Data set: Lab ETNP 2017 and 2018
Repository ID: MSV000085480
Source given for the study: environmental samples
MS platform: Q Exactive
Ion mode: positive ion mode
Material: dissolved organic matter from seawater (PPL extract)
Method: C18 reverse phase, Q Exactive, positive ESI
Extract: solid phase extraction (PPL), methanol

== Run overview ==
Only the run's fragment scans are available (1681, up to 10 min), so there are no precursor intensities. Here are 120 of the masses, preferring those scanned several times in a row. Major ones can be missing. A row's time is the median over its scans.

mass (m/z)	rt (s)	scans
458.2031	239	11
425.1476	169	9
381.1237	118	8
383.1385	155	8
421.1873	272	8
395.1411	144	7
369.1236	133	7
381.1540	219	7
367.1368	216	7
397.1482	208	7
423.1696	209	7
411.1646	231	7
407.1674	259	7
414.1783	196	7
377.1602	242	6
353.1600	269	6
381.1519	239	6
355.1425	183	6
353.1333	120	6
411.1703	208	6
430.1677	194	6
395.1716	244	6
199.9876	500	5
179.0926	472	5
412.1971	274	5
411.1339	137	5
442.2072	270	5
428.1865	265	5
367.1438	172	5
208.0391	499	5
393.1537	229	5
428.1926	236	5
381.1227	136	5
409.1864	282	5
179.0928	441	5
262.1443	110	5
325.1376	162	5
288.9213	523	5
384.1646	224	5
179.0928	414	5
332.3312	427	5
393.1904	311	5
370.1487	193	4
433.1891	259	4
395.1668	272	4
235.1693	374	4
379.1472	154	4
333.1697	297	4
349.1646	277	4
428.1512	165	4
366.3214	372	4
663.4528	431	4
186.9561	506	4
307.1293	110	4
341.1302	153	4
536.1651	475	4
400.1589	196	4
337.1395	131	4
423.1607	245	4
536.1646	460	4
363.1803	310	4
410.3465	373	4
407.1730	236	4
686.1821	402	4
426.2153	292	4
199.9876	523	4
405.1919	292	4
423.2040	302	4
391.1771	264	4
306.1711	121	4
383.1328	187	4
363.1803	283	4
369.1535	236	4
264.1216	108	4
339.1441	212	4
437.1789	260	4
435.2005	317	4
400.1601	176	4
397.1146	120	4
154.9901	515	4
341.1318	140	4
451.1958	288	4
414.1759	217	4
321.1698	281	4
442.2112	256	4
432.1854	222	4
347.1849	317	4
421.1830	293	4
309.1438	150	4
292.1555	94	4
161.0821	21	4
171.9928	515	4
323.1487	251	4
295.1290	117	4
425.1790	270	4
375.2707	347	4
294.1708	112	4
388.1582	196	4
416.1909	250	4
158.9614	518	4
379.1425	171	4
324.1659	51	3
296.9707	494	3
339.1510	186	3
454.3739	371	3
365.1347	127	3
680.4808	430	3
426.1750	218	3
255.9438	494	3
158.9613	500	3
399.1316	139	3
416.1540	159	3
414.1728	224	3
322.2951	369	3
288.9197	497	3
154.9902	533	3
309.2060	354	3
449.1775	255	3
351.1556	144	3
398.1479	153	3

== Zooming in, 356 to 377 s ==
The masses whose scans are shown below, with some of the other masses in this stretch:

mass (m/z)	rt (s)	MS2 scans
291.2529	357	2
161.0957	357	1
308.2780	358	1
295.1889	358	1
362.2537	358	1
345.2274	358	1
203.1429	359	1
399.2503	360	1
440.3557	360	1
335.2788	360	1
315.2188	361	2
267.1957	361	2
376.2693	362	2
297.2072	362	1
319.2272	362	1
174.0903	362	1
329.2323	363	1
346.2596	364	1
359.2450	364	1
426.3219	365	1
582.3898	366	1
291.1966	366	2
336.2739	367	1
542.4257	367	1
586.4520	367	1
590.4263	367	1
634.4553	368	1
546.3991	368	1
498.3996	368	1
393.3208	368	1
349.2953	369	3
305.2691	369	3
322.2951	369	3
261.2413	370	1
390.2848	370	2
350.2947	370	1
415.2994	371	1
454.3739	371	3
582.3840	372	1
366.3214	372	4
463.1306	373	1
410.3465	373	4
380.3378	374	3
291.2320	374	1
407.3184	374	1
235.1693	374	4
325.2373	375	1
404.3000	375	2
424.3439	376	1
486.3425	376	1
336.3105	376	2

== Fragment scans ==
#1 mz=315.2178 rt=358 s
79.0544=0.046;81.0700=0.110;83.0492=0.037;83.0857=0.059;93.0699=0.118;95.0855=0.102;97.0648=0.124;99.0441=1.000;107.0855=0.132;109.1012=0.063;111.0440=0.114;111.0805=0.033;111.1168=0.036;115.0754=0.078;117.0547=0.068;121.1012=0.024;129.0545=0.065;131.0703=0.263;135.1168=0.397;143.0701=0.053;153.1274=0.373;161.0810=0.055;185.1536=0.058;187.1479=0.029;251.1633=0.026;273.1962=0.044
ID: Best ion formula, uncertain: C17H31O5+. Confidence 0.77.
Peak assignments:
  185.1536 C11H21O2+
  161.0810 C7H13O4+
  153.1274 C10H17O+
  143.0701 C7H11O3+
  135.1168 C10H15+
  131.0703 C6H11O3+
  129.0545 C6H9O3+
  117.0547 C5H9O3+
  115.0754 C6H11O2+
  111.0440 C6H7O2+
  109.1012 C8H13+
  107.0855 C8H11+
  99.0441 C5H7O2+
  97.0648 C6H9O+
  95.0855 C7H11+
  93.0699 C7H9+
  83.0857 C6H11+
  81.0700 C6H9+
  79.0544 C6H7+

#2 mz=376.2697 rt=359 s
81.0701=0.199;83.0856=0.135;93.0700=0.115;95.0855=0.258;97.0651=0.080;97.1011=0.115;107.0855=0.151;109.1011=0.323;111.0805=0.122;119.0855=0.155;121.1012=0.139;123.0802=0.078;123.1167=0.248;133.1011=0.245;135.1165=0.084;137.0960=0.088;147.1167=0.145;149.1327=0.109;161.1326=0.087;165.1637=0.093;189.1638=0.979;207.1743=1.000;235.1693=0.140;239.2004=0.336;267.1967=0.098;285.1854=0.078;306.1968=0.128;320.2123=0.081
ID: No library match. Candidate ion formulas, none certain: C19H38NO6+, score 0.27. Fragments with one fitting formula: 165.1637 C12H21+, 161.1326 C12H17+, 149.1327 C11H17+, 147.1167 C11H15+, 137.0960 C9H13O+, 135.1165 C10H15+, 133.1011 C10H13+, 123.1167 C9H15+, 123.0802 C8H11O+, 121.1012 C9H13+, 119.0855 C9H11+, 111.0805 C7H11O+, 109.1011 C8H13+, 107.0855 C8H11+, 97.1011 C7H13+, 97.0651 C6H9O+, 95.0855 C7H11+, 93.0700 C7H9+, 83.0856 C6H11+, 81.0701 C6H9+.

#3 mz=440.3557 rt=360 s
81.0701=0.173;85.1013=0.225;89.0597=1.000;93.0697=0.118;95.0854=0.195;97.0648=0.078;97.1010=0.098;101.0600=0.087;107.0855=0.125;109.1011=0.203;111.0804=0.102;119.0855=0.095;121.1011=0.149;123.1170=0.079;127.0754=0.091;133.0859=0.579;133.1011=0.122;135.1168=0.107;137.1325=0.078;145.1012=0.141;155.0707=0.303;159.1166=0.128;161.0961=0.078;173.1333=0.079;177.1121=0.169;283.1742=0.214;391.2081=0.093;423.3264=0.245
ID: Best ion formula, uncertain: C25H47N2O4+. The selected precursor is its M+1 isotope peak. Confidence 0.66.

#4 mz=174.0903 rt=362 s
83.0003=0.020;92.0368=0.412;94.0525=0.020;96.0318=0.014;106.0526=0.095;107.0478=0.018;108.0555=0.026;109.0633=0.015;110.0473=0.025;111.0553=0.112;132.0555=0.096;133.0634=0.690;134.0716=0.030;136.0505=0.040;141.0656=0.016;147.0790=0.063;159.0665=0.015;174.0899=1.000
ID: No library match. No confident formula. Fragments with one fitting formula: 132.0555 C7H6N3+.

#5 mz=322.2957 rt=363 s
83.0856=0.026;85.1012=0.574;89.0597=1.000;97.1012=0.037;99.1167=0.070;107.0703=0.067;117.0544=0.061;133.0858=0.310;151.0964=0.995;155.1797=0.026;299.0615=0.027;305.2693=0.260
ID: Tentatively 2-[2-(2-undecoxyethoxy)ethoxy]ethanol, CCCCCCCCCCCOCCOCCOCCO or a related isomer (C17H36O4, [M+NH4]+). Confidence 0.69. Class: Organooxygen compounds.
Peak assignments:
  305.2693 C17H37O4+ (NH3 lost)
  151.0964 C6H15O4+
  117.0544 C5H9O3+
  107.0703 C4H11O3+
  99.1167 C7H15+
  85.1012 C6H13+

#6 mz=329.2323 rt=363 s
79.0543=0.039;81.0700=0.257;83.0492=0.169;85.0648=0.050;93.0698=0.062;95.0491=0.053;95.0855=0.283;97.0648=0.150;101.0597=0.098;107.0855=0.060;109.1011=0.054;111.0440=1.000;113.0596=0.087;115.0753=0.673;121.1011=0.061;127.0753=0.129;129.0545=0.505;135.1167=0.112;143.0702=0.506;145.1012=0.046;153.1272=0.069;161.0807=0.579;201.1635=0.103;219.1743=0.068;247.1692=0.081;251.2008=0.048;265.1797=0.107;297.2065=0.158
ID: Ion C18H33O5+, likely [M+H]+ of C18H32O5; structure open. Confidence 0.85.
Peak assignments:
  297.2065 C17H29O4+ (CH4O lost)
  265.1797 C16H25O3+
  251.2008 C16H27O2+ (C2H6O3 lost)
  247.1692 C16H23O2+
  219.1743 C15H23O+
  201.1635 C15H21+
  161.0807 C7H13O4+
  153.1272 C10H17O+
  145.1012 C11H13+
  143.0702 C7H11O3+
  135.1167 C10H15+
  129.0545 C6H9O3+
  127.0753 C7H11O2+
  121.1011 C9H13+
  115.0753 C6H11O2+
  113.0596 C6H9O2+
  111.0440 C6H7O2+
  109.1011 C8H13+
  107.0855 C8H11+
  101.0597 C5H9O2+
  97.0648 C6H9O+
  95.0855 C7H11+
  95.0491 C6H7O+
  93.0698 C7H9+
  85.0648 C5H9O+
  83.0492 C5H7O+
  81.0700 C6H9+

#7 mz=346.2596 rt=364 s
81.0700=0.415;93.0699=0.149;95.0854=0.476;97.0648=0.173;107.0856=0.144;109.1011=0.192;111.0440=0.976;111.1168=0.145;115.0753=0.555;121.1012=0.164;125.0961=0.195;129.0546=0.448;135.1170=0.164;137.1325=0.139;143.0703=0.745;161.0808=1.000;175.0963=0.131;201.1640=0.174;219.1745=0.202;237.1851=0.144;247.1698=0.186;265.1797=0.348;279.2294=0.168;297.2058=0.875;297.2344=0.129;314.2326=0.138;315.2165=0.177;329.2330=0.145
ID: Comes out with scan 6, and together they fit one molecule, C18H32O5, as [M+H]+ there and [M+NH4]+ here. Going by this scan only: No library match. Candidate ion formulas, none certain: C18H36NO5+, score 0.60. Top candidate: [M+NH4]+ of C18H32O5. If C18H36NO5+: assigned product ions: 329.2330 C18H33O5+, 315.2165 C17H31O5+, 314.2326 C17H32NO4+, 297.2058 C17H29O4+, 265.1797 C16H25O3+, 247.1698 C16H23O2+, 237.1851 C15H25O2+, 219.1745 C15H23O+, 201.1640 C15H21+, 175.0963 C8H15O4+, 161.0808 C7H13O4+, 143.0703 C7H11O3+, 137.1325 C10H17+, 135.1170 C10H15+, 129.0546 C6H9O3+, 125.0961 C8H13O+, 121.1012 C9H13+, 115.0753 C6H11O2+, 111.1168 C8H15+, 111.0440 C6H7O2+, 109.1011 C8H13+, 107.0856 C8H11+, 97.0648 C6H9O+, 95.0854 C7H11+, 93.0699 C7H9+, 81.0700 C6H9+. Precursor loses NH3 to 329.2330, CH5N to 315.2165, CH4O to 314.2326.

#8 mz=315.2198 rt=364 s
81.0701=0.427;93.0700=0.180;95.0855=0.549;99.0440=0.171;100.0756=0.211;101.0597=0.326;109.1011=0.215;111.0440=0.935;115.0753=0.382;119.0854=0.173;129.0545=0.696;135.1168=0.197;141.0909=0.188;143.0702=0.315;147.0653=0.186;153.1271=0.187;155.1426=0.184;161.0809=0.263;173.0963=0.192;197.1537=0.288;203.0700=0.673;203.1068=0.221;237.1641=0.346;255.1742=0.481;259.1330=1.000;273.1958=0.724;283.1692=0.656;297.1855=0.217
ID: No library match. No confident formula. Fragments with one fitting formula: 155.1426 C10H19O+, 153.1271 C10H17O+, 135.1168 C10H15+, 115.0753 C6H11O2+, 111.0440 C6H7O2+, 109.1011 C8H13+, 101.0597 C5H9O2+, 100.0756 C5H10NO+, 99.0440 C5H7O2+, 95.0855 C7H11+, 93.0700 C7H9+, 81.0701 C6H9+.

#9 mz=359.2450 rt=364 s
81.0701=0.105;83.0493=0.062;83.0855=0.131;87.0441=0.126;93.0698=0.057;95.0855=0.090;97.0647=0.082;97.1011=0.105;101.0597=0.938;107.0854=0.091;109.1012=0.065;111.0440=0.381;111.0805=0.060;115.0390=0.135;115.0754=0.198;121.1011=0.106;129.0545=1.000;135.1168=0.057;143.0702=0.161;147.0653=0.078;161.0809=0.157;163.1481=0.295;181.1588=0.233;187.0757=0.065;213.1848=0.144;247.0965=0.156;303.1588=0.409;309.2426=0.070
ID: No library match. No confident formula. Fragments with one fitting formula: 163.1481 C12H19+, 147.0653 C6H11O4+, 143.0702 C7H11O3+, 135.1168 C10H15+, 129.0545 C6H9O3+, 121.1011 C9H13+, 115.0754 C6H11O2+, 115.0390 C5H7O3+, 111.0805 C7H11O+, 111.0440 C6H7O2+, 109.1012 C8H13+, 107.0854 C8H11+, 101.0597 C5H9O2+, 97.1011 C7H13+, 97.0647 C6H9O+, 95.0855 C7H11+, 93.0698 C7H9+, 87.0441 C4H7O2+, 83.0855 C6H11+, 83.0493 C5H7O+, 81.0701 C6H9+.

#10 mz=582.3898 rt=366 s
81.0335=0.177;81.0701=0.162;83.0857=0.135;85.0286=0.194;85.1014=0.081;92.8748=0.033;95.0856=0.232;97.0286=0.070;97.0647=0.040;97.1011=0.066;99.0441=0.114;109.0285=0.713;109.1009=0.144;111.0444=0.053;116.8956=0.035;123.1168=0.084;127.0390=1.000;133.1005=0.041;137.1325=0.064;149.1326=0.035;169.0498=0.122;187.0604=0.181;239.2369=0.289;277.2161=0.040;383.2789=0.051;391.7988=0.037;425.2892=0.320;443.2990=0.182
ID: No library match. Candidate ion formulas, none certain: C34H52N3O5+, score 0.40. Fragments with one fitting formula: 169.0498 C8H9O4+, 137.1325 C10H17+, 127.0390 C6H7O3+, 123.1168 C9H15+, 111.0444 C6H7O2+, 109.1009 C8H13+, 109.0285 C6H5O2+, 99.0441 C5H7O2+, 97.1011 C7H13+, 97.0286 C5H5O2+, 95.0856 C7H11+, 85.1014 C6H13+, 85.0286 C4H5O2+, 83.0857 C6H11+, 81.0701 C6H9+, 81.0335 C5H5O+.

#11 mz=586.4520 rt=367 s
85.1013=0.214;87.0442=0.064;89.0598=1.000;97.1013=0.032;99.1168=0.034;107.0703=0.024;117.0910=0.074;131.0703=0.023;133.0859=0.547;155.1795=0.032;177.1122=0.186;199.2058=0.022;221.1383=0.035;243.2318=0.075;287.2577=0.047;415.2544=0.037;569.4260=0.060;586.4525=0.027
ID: Tentatively CCCCCCCCCCCOCCOCCOCCOCCOCCOCCOCCOCCOCCO or a related isomer (C29H60O10, [M+NH4]+). Confidence 0.61.
Peak assignments:
  586.4525 C29H64NO10+ (precursor)
  569.4260 C29H61O10+ (NH3 lost)
  287.2577 C17H35O3+
  243.2318 C15H31O2+
  177.1122 C8H17O4+
  133.0859 C6H13O3+
  117.0910 C6H13O2+
  89.0598 C4H9O2+
  87.0442 C4H7O2+
  85.1013 C6H13+

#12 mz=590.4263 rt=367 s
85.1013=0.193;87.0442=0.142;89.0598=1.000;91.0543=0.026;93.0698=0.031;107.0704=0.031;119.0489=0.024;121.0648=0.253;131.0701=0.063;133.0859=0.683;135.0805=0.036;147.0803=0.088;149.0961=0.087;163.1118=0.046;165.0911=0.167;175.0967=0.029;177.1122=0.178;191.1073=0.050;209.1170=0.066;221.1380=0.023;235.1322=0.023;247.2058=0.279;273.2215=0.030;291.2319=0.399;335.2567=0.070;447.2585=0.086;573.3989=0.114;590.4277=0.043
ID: Tentatively CCCCCCCCCc1ccc(OCCOCCOCCOCCOCCOCCOCCOCCO)cc1 or a related isomer (C31H56O9, [M+NH4]+). Confidence 0.52.
Ranked candidates for C31H56O9 [M+NH4]+:
  CCCCCCCCCc1ccc(OCCOCCOCCOCCOCCOCCOCCOCCO)cc1, p=0.30
  CCCCCCC(C)(C)c1ccc(OCCOCCOCCOCCOCCOCCOCCOCCO)cc1, p=0.20
  other, p=0.50
Peak assignments:
  590.4277 C31H60NO9+ (precursor)
  573.3989 C31H57O9+ (NH3 lost)
  447.2585 C22H39O9+
  291.2319 C19H31O2+
  247.2058 C17H27O+
  209.1170 C12H17O3+
  191.1073 C12H15O2+
  165.0911 C10H13O2+
  163.1118 C11H15O+
  149.0961 C10H13O+
  147.0803 C10H11O+
  131.0701 C6H11O3+
  121.0648 C8H9O+
  87.0442 C4H7O2+
  85.1013 C6H13+

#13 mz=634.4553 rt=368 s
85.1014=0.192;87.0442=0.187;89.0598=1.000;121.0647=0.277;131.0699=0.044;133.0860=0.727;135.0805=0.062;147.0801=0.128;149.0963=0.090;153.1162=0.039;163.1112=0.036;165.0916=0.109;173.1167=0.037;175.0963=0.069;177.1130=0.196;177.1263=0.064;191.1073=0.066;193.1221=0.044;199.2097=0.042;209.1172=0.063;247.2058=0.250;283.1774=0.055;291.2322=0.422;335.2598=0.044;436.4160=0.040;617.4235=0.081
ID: [M+NH4]+ of C33H60O10; best candidate, uncertain: Nonoxynol-9, CCCCCCCCCc1ccc(OCCOCCOCCOCCOCCOCCOCCOCCOCCO)cc1. Confidence 0.53.
Ranked candidates for C33H60O10 [M+NH4]+:
  Nonoxynol-9, CCCCCCCCCc1ccc(OCCOCCOCCOCCOCCOCCOCCOCCOCCO)cc1, p=0.53
  CCCCCCC(C)(C)c1ccc(OCCOCCOCCOCCOCCOCCOCCOCCOCCO)cc1, p=0.08
  CCC(C)CC(C)(CC)c1ccc(OCCOCCOCCOCCOCCOCCOCCOCCOCCO)cc1, p=0.06
  CCC(C)CCC(CC)c1ccc(OCCOCCOCCOCCOCCOCCOCCOCCOCCO)cc1, p=0.06
  other, p=0.27
Peak assignments:
  291.2322 C19H31O2+
  247.2058 C17H27O+
  209.1172 C12H17O3+
  193.1221 C12H17O2+
  191.1073 C12H15O2+
  177.1130 C8H17O4+
  175.0963 C8H15O4+
  165.0916 C10H13O2+
  149.0963 C10H13O+
  147.0801 C10H11O+
  135.0805 C9H11O+
  133.0860 C6H13O3+
  131.0699 C6H11O3+
  121.0647 C8H9O+
  89.0598 C4H9O2+
  87.0442 C4H7O2+
  85.1014 C6H13+

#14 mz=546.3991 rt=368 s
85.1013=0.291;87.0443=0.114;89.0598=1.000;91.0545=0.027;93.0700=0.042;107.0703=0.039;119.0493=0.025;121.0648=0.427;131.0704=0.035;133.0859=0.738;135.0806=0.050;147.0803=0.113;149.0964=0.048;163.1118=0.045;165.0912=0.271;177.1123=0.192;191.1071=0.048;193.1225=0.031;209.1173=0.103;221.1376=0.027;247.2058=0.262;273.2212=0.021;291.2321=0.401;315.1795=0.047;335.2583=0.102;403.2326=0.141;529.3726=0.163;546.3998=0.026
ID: Tentatively CCCCCCCCCc1ccc(OCCOCCOCCOCCOCCOCCOCCO)cc1 or a related isomer (C29H52O8, [M+NH4]+). Confidence 0.52. Class: Benzene and substituted derivatives.
Ranked candidates for C29H52O8 [M+NH4]+:
  CCCCCCCCCc1ccc(OCCOCCOCCOCCOCCOCCOCCO)cc1, p=0.22
  CCCCCCC(C)(C)c1ccc(OCCOCCOCCOCCOCCOCCOCCO)cc1, p=0.18
  other, p=0.60
Peak assignments:
  546.3998 C29H56NO8+ (precursor)
  529.3726 C29H53O8+ (NH3 lost)
  403.2326 C20H35O8+
  315.1795 C16H27O6+
  291.2321 C19H31O2+
  247.2058 C17H27O+
  209.1173 C12H17O3+
  191.1071 C12H15O2+
  165.0912 C10H13O2+
  163.1118 C11H15O+
  149.0964 C10H13O+
  147.0803 C10H11O+
  135.0806 C9H11O+
  121.0648 C8H9O+
  93.0700 C7H9+
  87.0443 C4H7O2+
  85.1013 C6H13+

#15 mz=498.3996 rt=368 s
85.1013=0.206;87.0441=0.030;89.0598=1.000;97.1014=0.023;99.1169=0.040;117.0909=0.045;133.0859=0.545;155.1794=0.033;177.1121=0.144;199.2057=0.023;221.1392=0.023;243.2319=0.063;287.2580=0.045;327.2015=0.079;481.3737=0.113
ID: Tentatively CCCCCCCCCCCOCCOCCOCCOCCOCCOCCOCCO or a related isomer (C25H52O8, [M+NH4]+). Confidence 0.56.
Peak assignments:
  481.3737 C25H53O8+ (NH3 lost)
  327.2015 C14H31O8+
  243.2319 C15H31O2+
  177.1121 C8H17O4+
  133.0859 C6H13O3+
  117.0909 C6H13O2+
  89.0598 C4H9O2+
  85.1013 C6H13+

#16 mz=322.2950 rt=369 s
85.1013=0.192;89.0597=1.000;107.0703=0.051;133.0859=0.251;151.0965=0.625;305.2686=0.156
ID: Tentatively 2-[2-(2-undecoxyethoxy)ethoxy]ethanol, CCCCCCCCCCCOCCOCCOCCO or a related isomer (C17H36O4, [M+NH4]+). Confidence 0.69.
Peak assignments:
  305.2686 C17H37O4+ (NH3 lost)
  151.0965 C6H15O4+
  107.0703 C4H11O3+
  85.1013 C6H13+

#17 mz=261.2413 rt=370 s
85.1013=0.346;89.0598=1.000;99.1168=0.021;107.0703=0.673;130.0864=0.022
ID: Tentatively 2-(2-undecoxyethoxy)ethanol, CCCCCCCCCCCOCCOCCO or a related isomer (C15H32O3, [M+H]+). Confidence 0.52. Class: Organooxygen compounds.
Ranked candidates for C15H32O3 [M+H]+:
  2-(2-undecoxyethoxy)ethanol, CCCCCCCCCCCOCCOCCO, p=0.43
  other, p=0.57
Peak assignments:
  107.0703 C4H11O3+
  85.1013 C6H13+

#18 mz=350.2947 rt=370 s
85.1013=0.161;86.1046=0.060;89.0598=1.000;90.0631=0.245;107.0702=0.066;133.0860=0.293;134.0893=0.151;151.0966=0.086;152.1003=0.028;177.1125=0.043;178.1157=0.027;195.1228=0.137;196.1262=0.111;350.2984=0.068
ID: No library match. No confident formula. Fragments with one fitting formula: 133.0860 C6H13O3+, 107.0702 C4H11O3+, 89.0598 C4H9O2+, 85.1013 C6H13+.

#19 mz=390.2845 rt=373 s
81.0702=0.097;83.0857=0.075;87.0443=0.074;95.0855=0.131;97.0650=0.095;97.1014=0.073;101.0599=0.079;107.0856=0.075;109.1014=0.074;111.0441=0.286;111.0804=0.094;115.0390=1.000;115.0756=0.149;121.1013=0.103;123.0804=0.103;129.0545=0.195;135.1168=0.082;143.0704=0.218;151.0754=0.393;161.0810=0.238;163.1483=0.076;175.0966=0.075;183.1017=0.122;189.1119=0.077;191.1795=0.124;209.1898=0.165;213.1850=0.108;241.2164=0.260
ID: Ion C20H40NO6+, likely [M+NH4]+ of C20H36O6; structure open. Confidence 0.86.
Peak assignments:
  241.2164 C15H29O2+
  213.1850 C13H25O2+
  209.1898 C14H25O+
  191.1795 C14H23+
  189.1119 C9H17O4+
  183.1017 C10H15O3+
  175.0966 C8H15O4+
  163.1483 C12H19+
  161.0810 C7H13O4+
  151.0754 C9H11O2+
  143.0704 C7H11O3+
  135.1168 C10H15+
  129.0545 C6H9O3+
  123.0804 C8H11O+
  121.1013 C9H13+
  115.0756 C6H11O2+
  115.0390 C5H7O3+
  111.0804 C7H11O+
  111.0441 C6H7O2+
  109.1014 C8H13+
  107.0856 C8H11+
  101.0599 C5H9O2+
  97.1014 C7H13+
  97.0650 C6H9O+
  95.0855 C7H11+
  87.0443 C4H7O2+
  83.0857 C6H11+
  81.0702 C6H9+

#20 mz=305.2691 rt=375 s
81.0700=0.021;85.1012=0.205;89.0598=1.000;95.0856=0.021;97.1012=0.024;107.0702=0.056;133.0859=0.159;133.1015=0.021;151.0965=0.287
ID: Comes out with scan 5, and together they fit one molecule, C17H36O4, as [M+NH4]+ there and [M+H]+ here. [M+H]+ of C17H36O4; probably 2-[2-(2-undecoxyethoxy)ethoxy]ethanol, CCCCCCCCCCCOCCOCCOCCO or a near isomer. Confidence 0.71.
Peak assignments:
  151.0965 C6H15O4+
  107.0702 C4H11O3+
  85.1012 C6H13+

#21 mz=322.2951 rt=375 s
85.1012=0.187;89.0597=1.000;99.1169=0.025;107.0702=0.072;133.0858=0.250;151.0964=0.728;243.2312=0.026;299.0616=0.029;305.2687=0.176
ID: Elutes with scan 20, and together they fit one molecule, C17H36O4, as [M+H]+ there and [M+NH4]+ here. Tentatively 2-[2-(2-undecoxyethoxy)ethoxy]ethanol, CCCCCCCCCCCOCCOCCOCCO or a related isomer (C17H36O4, [M+NH4]+). Confidence 0.69.
Peak assignments:
  305.2687 C17H37O4+ (NH3 lost)
  151.0964 C6H15O4+
  107.0702 C4H11O3+
  85.1012 C6H13+

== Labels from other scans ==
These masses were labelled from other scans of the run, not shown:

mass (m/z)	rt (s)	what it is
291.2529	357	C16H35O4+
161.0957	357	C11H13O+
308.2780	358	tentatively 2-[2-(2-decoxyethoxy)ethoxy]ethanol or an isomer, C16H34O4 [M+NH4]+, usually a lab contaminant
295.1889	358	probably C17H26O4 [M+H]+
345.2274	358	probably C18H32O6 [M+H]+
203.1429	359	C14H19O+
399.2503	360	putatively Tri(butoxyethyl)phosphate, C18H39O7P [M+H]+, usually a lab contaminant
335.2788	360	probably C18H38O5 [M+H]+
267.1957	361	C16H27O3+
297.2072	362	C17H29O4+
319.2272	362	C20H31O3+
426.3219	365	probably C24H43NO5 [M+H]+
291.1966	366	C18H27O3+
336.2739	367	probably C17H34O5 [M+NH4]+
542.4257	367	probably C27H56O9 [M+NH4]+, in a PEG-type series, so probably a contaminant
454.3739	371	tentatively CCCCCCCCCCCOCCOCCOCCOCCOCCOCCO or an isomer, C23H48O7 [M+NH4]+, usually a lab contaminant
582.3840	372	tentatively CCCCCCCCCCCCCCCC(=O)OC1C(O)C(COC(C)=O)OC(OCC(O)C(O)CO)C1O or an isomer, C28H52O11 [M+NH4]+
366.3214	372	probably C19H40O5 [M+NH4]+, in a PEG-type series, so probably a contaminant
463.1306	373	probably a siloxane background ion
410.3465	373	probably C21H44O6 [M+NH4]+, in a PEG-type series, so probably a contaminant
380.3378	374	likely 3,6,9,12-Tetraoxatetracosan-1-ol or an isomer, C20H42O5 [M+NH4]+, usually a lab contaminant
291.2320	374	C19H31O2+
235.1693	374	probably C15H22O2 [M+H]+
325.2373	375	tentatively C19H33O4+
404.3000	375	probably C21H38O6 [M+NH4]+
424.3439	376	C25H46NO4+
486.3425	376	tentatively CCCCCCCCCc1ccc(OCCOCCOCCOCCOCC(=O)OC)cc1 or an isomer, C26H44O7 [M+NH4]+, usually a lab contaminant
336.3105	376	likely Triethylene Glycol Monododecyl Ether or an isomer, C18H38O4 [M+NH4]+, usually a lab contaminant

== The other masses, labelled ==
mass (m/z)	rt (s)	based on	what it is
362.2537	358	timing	probably [M+NH4]+ of the molecule that gives 345.2274 (C18H32O6)
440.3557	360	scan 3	perhaps an isotope peak of C25H47N2O4+
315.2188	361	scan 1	tentatively C17H31O5+
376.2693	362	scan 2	unlabelled
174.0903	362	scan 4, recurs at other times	unlabelled (perhaps background, or a peak's tail)
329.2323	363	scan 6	probably C18H32O5 [M+H]+
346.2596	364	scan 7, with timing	probably [M+NH4]+ of the molecule that gives 329.2323 (C18H32O5)
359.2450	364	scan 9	unlabelled
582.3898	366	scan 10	unlabelled
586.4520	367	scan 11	tentatively CCCCCCCCCCCOCCOCCOCCOCCOCCOCCOCCOCCOCCO or an isomer, C29H60O10 [M+NH4]+, usually a lab contaminant
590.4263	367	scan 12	tentatively CCCCCCCCCc1ccc(OCCOCCOCCOCCOCCOCCOCCOCCO)cc1 or an isomer, C31H56O9 [M+NH4]+, usually a lab contaminant
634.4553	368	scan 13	tentatively Nonoxynol-9, C33H60O10 [M+NH4]+, usually a lab contaminant
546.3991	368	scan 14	tentatively CCCCCCCCCc1ccc(OCCOCCOCCOCCOCCOCCOCCO)cc1 or an isomer, C29H52O8 [M+NH4]+, usually a lab contaminant
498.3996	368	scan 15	tentatively CCCCCCCCCCCOCCOCCOCCOCCOCCOCCOCCO or an isomer, C25H52O8 [M+NH4]+, usually a lab contaminant
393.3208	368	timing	probably [M+H]+ of the molecule that gives 410.3465 (C21H44O6), in a PEG-type series, so probably a contaminant
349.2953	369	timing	probably [M+H]+ of the molecule that gives 366.3214 (C19H40O5), in a PEG-type series, so probably a contaminant
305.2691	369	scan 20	likely 2-[2-(2-undecoxyethoxy)ethoxy]ethanol or an isomer, C17H36O4 [M+H]+, usually a lab contaminant
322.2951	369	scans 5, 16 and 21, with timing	probably [M+NH4]+ of the molecule that gives 305.2691 (likely 2-[2-(2-undecoxyethoxy)ethoxy]ethanol or an isomer), usually a lab contaminant
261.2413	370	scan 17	tentatively 2-(2-undecoxyethoxy)ethanol or an isomer, C15H32O3 [M+H]+, usually a lab contaminant
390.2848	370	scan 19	probably C20H36O6 [M+NH4]+
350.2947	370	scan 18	unlabelled
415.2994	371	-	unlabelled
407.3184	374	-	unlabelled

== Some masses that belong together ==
- At 358 s, 2 masses probably come from one molecule, C18H32O6: 345.2274 [M+H]+ and 362.2537 [M+NH4]+.
- At 363 s, 2 masses probably come from one molecule, C18H32O5: 329.2323 [M+H]+ and 346.2596 [M+NH4]+.
- At 369 s, 2 masses probably come from one molecule, likely 2-[2-(2-undecoxyethoxy)ethoxy]ethanol or an isomer (C17H36O4), usually a lab contaminant: 305.2691 [M+H]+ and 322.2951 [M+NH4]+.
- At 372 s, 2 masses probably come from one molecule, C19H40O5, in a PEG-type series, so probably a contaminant: 366.3214 [M+NH4]+ and 349.2953 [M+H]+.
- At 373 s, 2 masses probably come from one molecule, C21H44O6, in a PEG-type series, so probably a contaminant: 410.3465 [M+NH4]+ and 393.3208 [M+H]+.